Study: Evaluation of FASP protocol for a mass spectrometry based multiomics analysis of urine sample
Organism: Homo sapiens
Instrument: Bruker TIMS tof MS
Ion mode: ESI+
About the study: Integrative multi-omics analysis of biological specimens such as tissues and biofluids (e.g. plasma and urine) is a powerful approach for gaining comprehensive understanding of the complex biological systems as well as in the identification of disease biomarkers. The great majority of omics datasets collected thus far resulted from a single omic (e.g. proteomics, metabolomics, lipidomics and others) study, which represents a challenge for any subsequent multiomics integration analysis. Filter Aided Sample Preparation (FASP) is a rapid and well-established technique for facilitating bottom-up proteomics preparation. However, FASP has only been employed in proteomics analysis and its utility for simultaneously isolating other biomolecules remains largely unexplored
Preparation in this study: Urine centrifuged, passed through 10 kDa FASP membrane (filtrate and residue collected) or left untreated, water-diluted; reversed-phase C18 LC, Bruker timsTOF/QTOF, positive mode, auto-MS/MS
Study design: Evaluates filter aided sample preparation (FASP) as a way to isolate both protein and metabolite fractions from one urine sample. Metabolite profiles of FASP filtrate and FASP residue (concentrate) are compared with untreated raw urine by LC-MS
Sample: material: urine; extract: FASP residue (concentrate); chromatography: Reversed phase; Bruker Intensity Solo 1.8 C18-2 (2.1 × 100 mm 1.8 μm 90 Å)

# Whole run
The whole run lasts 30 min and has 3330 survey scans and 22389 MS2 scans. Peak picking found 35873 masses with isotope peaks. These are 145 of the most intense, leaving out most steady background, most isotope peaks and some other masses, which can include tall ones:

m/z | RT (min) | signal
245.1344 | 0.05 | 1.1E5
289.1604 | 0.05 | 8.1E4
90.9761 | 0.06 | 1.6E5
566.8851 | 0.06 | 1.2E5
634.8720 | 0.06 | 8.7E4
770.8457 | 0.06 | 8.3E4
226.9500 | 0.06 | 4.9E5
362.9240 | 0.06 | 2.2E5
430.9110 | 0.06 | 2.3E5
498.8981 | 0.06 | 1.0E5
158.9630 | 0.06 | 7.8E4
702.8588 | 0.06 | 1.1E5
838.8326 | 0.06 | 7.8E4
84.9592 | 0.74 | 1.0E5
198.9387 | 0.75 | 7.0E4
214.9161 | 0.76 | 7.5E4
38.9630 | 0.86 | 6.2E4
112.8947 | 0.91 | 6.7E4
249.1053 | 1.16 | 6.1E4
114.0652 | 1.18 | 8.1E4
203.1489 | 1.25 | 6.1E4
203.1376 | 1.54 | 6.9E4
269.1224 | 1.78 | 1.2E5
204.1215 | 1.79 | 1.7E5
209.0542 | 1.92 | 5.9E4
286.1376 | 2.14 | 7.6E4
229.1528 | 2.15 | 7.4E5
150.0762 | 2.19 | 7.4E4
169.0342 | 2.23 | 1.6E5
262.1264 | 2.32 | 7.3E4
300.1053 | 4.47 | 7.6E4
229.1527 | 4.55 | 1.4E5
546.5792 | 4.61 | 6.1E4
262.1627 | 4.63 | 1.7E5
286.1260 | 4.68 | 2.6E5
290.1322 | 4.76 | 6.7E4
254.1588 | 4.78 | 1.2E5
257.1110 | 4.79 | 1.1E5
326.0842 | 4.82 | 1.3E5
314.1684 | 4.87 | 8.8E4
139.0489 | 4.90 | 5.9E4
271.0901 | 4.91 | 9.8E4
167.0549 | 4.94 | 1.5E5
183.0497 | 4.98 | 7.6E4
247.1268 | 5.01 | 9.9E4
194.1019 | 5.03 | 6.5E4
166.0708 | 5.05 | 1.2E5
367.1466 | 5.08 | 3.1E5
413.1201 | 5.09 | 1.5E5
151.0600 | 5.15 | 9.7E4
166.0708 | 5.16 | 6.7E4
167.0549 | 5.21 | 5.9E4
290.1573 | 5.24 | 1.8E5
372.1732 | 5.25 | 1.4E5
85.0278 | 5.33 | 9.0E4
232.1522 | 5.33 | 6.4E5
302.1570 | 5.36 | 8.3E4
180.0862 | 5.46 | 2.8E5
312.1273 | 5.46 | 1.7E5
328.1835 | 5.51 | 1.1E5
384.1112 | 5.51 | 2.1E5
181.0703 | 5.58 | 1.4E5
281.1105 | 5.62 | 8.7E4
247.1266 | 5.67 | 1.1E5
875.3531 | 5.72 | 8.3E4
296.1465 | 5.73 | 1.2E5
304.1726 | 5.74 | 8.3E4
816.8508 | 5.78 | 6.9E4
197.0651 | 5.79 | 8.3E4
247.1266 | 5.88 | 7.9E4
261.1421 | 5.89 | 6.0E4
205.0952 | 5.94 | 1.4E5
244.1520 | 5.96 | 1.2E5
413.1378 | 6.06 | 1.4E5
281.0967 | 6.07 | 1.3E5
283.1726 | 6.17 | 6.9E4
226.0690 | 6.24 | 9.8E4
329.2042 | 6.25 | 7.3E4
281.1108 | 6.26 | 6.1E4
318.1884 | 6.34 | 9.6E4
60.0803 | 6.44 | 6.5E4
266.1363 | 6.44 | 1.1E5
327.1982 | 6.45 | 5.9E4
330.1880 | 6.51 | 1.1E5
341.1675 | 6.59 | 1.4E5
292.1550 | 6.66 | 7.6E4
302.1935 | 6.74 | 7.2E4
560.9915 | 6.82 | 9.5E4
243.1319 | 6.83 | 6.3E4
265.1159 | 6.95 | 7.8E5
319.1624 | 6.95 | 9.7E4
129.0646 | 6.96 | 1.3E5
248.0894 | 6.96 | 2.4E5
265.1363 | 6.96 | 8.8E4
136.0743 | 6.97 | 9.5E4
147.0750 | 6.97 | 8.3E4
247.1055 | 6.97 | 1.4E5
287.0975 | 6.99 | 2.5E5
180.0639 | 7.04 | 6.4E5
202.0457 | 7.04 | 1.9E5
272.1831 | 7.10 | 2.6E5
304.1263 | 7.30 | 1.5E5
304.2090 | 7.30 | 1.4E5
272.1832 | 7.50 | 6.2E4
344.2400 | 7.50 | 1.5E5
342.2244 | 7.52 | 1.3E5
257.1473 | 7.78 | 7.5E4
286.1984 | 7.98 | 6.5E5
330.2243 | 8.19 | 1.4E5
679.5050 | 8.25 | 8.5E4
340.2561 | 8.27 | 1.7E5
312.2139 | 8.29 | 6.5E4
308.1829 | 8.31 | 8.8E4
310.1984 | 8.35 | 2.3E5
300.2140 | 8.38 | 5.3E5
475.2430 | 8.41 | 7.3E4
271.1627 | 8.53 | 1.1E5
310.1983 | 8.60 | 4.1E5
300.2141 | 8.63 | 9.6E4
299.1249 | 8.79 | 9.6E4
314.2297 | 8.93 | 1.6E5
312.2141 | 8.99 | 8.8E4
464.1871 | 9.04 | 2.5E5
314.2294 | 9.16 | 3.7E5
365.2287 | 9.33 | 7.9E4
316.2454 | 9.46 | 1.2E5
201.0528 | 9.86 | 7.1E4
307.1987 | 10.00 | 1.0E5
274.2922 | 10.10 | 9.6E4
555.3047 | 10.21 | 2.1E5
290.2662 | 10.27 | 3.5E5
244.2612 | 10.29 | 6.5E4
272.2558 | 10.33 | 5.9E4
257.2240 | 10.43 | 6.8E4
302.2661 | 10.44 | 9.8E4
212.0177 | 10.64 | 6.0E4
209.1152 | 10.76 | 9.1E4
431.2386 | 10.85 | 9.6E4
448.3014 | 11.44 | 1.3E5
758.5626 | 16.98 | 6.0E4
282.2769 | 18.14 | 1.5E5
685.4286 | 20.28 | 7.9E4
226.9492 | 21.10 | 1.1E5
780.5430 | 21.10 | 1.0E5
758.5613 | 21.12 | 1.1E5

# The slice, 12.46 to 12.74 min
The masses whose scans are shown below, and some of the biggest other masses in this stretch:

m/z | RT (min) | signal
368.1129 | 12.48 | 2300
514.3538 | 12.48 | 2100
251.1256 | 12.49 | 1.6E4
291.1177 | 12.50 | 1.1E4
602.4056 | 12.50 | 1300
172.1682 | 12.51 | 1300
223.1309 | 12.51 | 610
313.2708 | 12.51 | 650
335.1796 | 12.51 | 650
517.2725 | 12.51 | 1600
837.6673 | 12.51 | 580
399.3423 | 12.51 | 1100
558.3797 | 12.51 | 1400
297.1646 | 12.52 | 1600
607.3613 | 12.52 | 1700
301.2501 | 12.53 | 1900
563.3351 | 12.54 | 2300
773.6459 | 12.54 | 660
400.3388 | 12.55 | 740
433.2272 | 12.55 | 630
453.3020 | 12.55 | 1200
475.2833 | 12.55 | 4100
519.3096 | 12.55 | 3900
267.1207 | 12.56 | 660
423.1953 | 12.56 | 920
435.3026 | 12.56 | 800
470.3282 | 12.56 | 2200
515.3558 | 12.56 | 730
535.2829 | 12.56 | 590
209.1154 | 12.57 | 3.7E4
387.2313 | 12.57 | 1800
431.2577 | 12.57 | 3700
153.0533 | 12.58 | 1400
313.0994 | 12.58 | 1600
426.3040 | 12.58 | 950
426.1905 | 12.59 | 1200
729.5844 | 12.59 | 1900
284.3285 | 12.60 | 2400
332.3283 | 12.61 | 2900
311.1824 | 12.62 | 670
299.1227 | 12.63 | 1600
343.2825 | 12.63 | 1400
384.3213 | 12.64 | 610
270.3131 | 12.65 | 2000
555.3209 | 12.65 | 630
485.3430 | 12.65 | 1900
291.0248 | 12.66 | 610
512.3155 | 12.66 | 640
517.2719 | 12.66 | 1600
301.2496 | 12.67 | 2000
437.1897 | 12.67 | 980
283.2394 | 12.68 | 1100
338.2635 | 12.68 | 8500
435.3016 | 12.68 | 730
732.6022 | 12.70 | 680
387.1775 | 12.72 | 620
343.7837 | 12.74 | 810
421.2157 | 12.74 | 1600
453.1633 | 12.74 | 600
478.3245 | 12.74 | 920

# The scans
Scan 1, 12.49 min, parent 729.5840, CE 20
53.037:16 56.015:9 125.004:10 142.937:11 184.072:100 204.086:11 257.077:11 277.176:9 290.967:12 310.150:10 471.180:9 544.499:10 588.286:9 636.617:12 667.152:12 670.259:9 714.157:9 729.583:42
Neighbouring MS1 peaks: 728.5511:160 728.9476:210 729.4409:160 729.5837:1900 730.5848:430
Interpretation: SM 36:2;O2, C41H81N2O6P, [M+H]+; sphingomyelin by its class-specific fragments.
Assigned peaks: 184.072 C5H15NO4P+; 729.583 C41H82N2O6P+ (precursor)

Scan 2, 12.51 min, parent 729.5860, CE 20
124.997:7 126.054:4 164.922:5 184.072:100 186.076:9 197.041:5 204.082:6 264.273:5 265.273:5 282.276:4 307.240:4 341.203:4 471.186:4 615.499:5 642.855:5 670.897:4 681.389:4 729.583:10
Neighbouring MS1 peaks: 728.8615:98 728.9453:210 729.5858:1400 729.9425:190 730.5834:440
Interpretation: Fragments are those of a sphingomyelin. Mass fits SM 36:2;O2, C41H81N2O6P, as [M+H]+.
Assigned peaks: 124.997 C4HN2O3+; 126.054 C6H8NO2+; 184.072 C5H15NO4P+; 307.240 C23H31+; 729.583 C41H82N2O6P+ (precursor)

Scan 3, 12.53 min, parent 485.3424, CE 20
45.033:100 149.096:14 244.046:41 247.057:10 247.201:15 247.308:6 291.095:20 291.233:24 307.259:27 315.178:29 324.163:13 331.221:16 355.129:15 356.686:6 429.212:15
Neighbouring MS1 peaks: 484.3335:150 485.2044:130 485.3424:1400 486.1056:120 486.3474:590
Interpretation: Best ion formula, uncertain: C27H49O7+. Much of the strong signal is not assigned to this ion.

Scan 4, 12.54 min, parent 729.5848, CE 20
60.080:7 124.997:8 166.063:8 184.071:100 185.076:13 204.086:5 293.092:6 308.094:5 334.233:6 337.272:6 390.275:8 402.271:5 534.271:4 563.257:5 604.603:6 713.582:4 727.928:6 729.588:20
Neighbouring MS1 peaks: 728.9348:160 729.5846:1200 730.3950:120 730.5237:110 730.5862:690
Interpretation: Lipid: SM 36:2;O2 (C41H81N2O6P, [M+H]+).
Assigned peaks: 60.080 C3H10N+; 124.997 C4HN2O3+; 184.071 C5H15NO4P+; 293.092 C15H18O4P+; 337.272 C21H37O3+; 390.275 C20H41NO4P+; 729.588 C41H82N2O6P+ (precursor)

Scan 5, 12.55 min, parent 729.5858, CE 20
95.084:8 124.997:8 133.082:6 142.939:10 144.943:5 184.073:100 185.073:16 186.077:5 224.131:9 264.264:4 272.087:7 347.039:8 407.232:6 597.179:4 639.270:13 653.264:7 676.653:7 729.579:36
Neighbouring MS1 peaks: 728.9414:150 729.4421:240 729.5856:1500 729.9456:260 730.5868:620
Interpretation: Level 3: SM 36:2;O2 | C41H81N2O6P | [M+H]+.
Assigned peaks: 95.084 C7H11+; 124.997 C4HN2O3+; 184.073 C5H15NO4P+; 729.579 C41H82N2O6P+ (precursor)

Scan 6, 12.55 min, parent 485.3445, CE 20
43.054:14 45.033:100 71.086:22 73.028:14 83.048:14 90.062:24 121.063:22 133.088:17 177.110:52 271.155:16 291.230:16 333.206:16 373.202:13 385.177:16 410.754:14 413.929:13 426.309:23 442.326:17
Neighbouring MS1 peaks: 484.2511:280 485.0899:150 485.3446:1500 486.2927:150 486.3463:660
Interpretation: Fragments with one fitting formula: 83.048 C5H7O+, 45.033 C2H5O+, 43.054 C3H7+. Ranked ion formulas (unconfirmed): C28H45N4O3+ 0.17.

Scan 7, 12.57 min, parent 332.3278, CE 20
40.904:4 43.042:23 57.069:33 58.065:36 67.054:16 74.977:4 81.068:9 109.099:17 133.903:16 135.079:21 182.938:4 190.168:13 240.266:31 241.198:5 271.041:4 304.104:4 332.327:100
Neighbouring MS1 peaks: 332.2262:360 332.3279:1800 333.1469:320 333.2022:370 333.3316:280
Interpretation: Tentatively Benzyl-dimethyl-tetradecylammonium, CCCCCCCCCCCCCC[N+](C)(C)Cc1ccccc1 or a related isomer (C23H42N, [M]+).

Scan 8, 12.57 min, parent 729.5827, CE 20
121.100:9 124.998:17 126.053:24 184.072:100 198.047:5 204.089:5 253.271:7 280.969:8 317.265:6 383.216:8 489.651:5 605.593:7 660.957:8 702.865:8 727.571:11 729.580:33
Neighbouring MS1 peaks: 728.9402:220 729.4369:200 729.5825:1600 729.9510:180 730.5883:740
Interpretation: [M+H]+ of SM 36:2;O2, C41H81N2O6P (rule-based lipid annotation).
Assigned peaks: 121.100 C9H13+; 124.998 C2H6O4P+; 184.072 C5H15NO4P+; 605.593 C39H77N2O2+; 729.580 C41H82N2O6P+ (precursor)

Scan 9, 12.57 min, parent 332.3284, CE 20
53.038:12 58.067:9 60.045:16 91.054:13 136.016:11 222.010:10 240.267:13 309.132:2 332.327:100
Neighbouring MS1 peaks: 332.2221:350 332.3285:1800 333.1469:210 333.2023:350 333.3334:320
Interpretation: Ion formula C23H42N+; adduct and structure open.

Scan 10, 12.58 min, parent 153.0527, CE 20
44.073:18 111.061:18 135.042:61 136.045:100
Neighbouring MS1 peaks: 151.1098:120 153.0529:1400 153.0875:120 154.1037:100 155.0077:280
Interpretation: Best ion formula, uncertain: C8H9O3+. May be an in-source fragment. Much of the strong signal is not assigned to this ion.

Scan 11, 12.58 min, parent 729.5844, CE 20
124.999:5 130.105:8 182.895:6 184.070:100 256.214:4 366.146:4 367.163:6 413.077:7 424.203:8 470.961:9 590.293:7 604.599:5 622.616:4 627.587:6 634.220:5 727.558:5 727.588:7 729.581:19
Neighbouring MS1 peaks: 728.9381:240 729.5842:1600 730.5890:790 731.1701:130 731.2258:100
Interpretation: Best ion formula, uncertain: C41H82N2O6P+.

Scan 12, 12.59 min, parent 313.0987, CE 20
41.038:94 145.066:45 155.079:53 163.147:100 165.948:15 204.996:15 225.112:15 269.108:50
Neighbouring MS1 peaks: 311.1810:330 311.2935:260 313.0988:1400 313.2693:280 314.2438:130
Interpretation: Fragments with one fitting formula: 41.038 C3H5+.

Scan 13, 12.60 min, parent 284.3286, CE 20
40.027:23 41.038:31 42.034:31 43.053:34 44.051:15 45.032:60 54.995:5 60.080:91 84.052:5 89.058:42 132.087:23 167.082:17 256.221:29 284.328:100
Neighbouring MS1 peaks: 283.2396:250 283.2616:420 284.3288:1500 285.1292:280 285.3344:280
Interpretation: Best ion formula, uncertain: C19H42N+.

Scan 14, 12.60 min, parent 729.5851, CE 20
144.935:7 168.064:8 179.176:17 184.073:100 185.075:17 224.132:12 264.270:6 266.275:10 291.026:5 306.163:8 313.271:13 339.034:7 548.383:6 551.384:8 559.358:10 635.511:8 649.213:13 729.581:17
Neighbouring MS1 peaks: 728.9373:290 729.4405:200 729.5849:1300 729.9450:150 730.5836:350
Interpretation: sphingomyelin; SM 36:2;O2; C41H81N2O6P; [M+H]+. Sum composition; the individual chains are not resolved.
Assigned peaks: 168.064 C8H10NO3+; 184.073 C5H15NO4P+; 313.271 C19H37O3+; 635.511 C39H72O4P+; 729.581 C41H82N2O6P+ (precursor)

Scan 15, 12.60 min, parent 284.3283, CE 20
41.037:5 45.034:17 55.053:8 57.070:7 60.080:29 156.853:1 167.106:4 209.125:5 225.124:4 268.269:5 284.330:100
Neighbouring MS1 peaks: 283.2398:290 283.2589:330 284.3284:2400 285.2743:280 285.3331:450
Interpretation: Ion formula C19H42N+; adduct and structure open. Class: Organonitrogen compounds.
Assigned peaks: 55.053 C4H7+; 57.070 C4H9+; 60.080 C3H10N+; 284.330 C19H42N+ (precursor)

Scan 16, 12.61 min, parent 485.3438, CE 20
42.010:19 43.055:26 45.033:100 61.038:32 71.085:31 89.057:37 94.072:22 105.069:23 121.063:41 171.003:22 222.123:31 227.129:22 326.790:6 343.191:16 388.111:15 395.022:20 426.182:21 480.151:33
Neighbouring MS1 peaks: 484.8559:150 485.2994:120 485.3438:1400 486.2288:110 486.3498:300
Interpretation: Fragments with one fitting formula: 105.069 C8H9+, 71.085 C5H11+, 45.033 C2H5O+.

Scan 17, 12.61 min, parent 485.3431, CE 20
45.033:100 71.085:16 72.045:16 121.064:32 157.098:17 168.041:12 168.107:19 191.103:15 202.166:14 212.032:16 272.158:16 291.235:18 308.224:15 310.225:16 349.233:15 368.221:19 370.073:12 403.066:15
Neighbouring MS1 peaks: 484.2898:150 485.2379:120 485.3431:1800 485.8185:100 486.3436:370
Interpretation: Fragments with one fitting formula: 121.064 C8H9O+, 71.085 C5H11+, 45.033 C2H5O+.

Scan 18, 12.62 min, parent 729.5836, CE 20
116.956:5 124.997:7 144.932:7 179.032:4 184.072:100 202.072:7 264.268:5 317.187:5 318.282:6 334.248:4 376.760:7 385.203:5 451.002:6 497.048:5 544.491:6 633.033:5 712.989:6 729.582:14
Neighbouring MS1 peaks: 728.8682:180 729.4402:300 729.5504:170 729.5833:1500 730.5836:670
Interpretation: Fragments are those of a sphingomyelin. Mass fits SM 36:2;O2, C41H81N2O6P, as [M+H]+.
Assigned peaks: 124.997 C4HN2O3+; 184.072 C5H15NO4P+; 729.582 C41H82N2O6P+ (precursor)

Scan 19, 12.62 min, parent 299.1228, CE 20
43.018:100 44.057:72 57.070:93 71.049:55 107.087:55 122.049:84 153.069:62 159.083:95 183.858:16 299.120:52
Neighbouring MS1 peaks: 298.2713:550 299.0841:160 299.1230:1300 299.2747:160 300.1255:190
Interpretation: Fragments with one fitting formula: 57.070 C4H9+, 43.018 C2H3O+.

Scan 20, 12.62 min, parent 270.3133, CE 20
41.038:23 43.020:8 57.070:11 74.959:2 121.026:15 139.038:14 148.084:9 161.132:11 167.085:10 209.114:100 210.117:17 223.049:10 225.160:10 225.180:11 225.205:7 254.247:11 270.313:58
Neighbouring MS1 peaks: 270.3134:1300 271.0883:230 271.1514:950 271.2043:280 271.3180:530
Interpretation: Ion formula C18H40N+; adduct and structure open. This scan alone may not settle the call. Much of the strong signal is not assigned to this ion.

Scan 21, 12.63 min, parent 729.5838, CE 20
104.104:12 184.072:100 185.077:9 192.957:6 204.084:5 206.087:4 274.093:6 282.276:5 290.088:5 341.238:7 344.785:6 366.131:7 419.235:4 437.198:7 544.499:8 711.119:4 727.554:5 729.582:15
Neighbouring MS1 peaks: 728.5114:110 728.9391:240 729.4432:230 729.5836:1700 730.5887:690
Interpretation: Lipid: SM 36:2;O2 (C41H81N2O6P, [M+H]+).
Assigned peaks: 184.072 C5H15NO4P+; 729.582 C41H82N2O6P+ (precursor)

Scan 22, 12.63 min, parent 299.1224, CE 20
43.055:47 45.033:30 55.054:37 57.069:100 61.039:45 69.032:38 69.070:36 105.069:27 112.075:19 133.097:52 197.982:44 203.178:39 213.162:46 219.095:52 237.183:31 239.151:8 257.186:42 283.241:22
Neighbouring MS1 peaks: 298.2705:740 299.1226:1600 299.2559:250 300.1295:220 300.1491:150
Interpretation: Fragments with one fitting formula: 112.075 C6H10NO+, 105.069 C8H9+, 55.054 C4H7+, 45.033 C2H5O+.

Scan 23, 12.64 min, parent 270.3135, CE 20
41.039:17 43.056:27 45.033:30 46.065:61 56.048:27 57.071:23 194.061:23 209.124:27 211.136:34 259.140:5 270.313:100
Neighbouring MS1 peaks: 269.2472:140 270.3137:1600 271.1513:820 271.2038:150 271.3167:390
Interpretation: Ion formula C18H40N+; adduct and structure open.

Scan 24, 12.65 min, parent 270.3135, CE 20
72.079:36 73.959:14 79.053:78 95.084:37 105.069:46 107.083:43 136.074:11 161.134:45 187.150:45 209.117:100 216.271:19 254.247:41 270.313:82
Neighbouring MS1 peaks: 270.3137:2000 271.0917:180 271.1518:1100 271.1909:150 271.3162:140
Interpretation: Ion formula C18H40N+; adduct and structure open. This scan alone may not settle the call. Much of the strong signal is not assigned to this ion.

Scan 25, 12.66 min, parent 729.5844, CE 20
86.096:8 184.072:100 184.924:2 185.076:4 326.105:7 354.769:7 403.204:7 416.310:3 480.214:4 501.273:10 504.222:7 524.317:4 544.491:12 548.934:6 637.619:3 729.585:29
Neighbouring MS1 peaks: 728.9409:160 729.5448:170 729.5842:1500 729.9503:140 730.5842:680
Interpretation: Fragments are those of a sphingomyelin. Mass fits SM 36:2;O2, C41H81N2O6P, as [M+H]+.
Assigned peaks: 86.096 C5H12N+; 184.072 C5H15NO4P+; 729.585 C41H82N2O6P+ (precursor)

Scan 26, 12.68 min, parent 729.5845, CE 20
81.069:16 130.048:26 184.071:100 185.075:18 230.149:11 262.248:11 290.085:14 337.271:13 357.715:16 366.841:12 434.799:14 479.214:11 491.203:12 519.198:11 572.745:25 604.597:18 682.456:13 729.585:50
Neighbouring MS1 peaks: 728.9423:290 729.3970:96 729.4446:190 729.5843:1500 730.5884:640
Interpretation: Fragments are those of a sphingomyelin. Mass fits SM 36:2;O2, C41H81N2O6P, as [M+H]+.
Assigned peaks: 81.069 C6H9+; 130.048 C5H8NO3+; 184.071 C5H15NO4P+; 337.271 C21H37O3+; 604.597 C40H78NO2+; 729.585 C41H82N2O6P+ (precursor)

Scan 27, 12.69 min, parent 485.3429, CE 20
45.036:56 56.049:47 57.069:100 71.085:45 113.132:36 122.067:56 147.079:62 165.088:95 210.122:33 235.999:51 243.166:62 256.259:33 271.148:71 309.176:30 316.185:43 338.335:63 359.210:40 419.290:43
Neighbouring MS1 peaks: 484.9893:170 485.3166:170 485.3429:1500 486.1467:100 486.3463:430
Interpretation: Fragments with one fitting formula: 71.085 C5H11+, 57.069 C4H9+, 56.049 C3H6N+.

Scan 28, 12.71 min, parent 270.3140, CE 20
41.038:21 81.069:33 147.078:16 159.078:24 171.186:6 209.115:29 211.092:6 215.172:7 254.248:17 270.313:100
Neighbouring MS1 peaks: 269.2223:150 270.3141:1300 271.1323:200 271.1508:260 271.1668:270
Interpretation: Ion formula C18H40N+; adduct and structure open. This scan alone may not settle the call.

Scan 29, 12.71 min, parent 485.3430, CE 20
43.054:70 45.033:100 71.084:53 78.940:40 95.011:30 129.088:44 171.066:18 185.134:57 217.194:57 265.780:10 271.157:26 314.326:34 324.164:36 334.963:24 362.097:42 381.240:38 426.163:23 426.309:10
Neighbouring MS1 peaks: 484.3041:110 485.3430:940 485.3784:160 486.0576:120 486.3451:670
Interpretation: Fragments with one fitting formula: 71.084 C5H11+, 45.033 C2H5O+, 43.054 C3H7+. The spectrum may be mixed.

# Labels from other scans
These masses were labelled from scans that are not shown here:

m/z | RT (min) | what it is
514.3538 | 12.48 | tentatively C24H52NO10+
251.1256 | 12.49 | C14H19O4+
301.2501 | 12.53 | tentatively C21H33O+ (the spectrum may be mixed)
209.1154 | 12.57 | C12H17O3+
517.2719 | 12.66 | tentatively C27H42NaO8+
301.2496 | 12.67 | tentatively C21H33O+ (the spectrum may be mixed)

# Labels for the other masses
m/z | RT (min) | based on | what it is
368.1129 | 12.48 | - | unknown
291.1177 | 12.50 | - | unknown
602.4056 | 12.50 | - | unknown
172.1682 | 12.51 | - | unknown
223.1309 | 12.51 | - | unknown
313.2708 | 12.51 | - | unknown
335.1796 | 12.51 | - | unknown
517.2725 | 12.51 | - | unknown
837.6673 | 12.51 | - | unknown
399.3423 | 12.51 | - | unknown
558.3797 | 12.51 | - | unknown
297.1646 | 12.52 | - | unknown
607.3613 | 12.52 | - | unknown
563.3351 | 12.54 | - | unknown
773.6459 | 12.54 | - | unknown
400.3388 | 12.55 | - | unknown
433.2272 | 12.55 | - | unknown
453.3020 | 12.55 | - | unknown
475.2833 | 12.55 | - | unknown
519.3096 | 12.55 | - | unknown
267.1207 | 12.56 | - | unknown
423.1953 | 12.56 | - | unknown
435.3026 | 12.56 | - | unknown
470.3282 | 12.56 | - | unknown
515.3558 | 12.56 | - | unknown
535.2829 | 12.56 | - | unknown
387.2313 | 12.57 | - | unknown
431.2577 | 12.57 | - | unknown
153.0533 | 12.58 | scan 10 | tentatively C8H9O3+ (the spectrum may be mixed)
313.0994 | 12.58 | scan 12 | unknown
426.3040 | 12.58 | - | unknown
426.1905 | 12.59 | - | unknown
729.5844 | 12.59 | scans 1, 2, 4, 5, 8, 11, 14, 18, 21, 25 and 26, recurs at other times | SM 36:2;O2, C41H81N2O6P [M+H]+ (perhaps background, or a peak's tail)
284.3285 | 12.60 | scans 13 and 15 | tentatively C19H42N+
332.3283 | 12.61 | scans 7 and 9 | tentatively Benzyl-dimethyl-tetradecylammonium or an isomer, C23H42N [M]+, usually a lab contaminant
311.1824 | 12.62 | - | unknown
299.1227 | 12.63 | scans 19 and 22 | unknown
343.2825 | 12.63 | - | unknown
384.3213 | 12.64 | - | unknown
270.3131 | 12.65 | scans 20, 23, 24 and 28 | probably C18H40N+ (the spectrum may be mixed)
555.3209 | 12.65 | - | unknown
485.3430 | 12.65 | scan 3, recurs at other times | tentatively C27H49O7+ (the spectrum may be mixed) (perhaps background, or a peak's tail)
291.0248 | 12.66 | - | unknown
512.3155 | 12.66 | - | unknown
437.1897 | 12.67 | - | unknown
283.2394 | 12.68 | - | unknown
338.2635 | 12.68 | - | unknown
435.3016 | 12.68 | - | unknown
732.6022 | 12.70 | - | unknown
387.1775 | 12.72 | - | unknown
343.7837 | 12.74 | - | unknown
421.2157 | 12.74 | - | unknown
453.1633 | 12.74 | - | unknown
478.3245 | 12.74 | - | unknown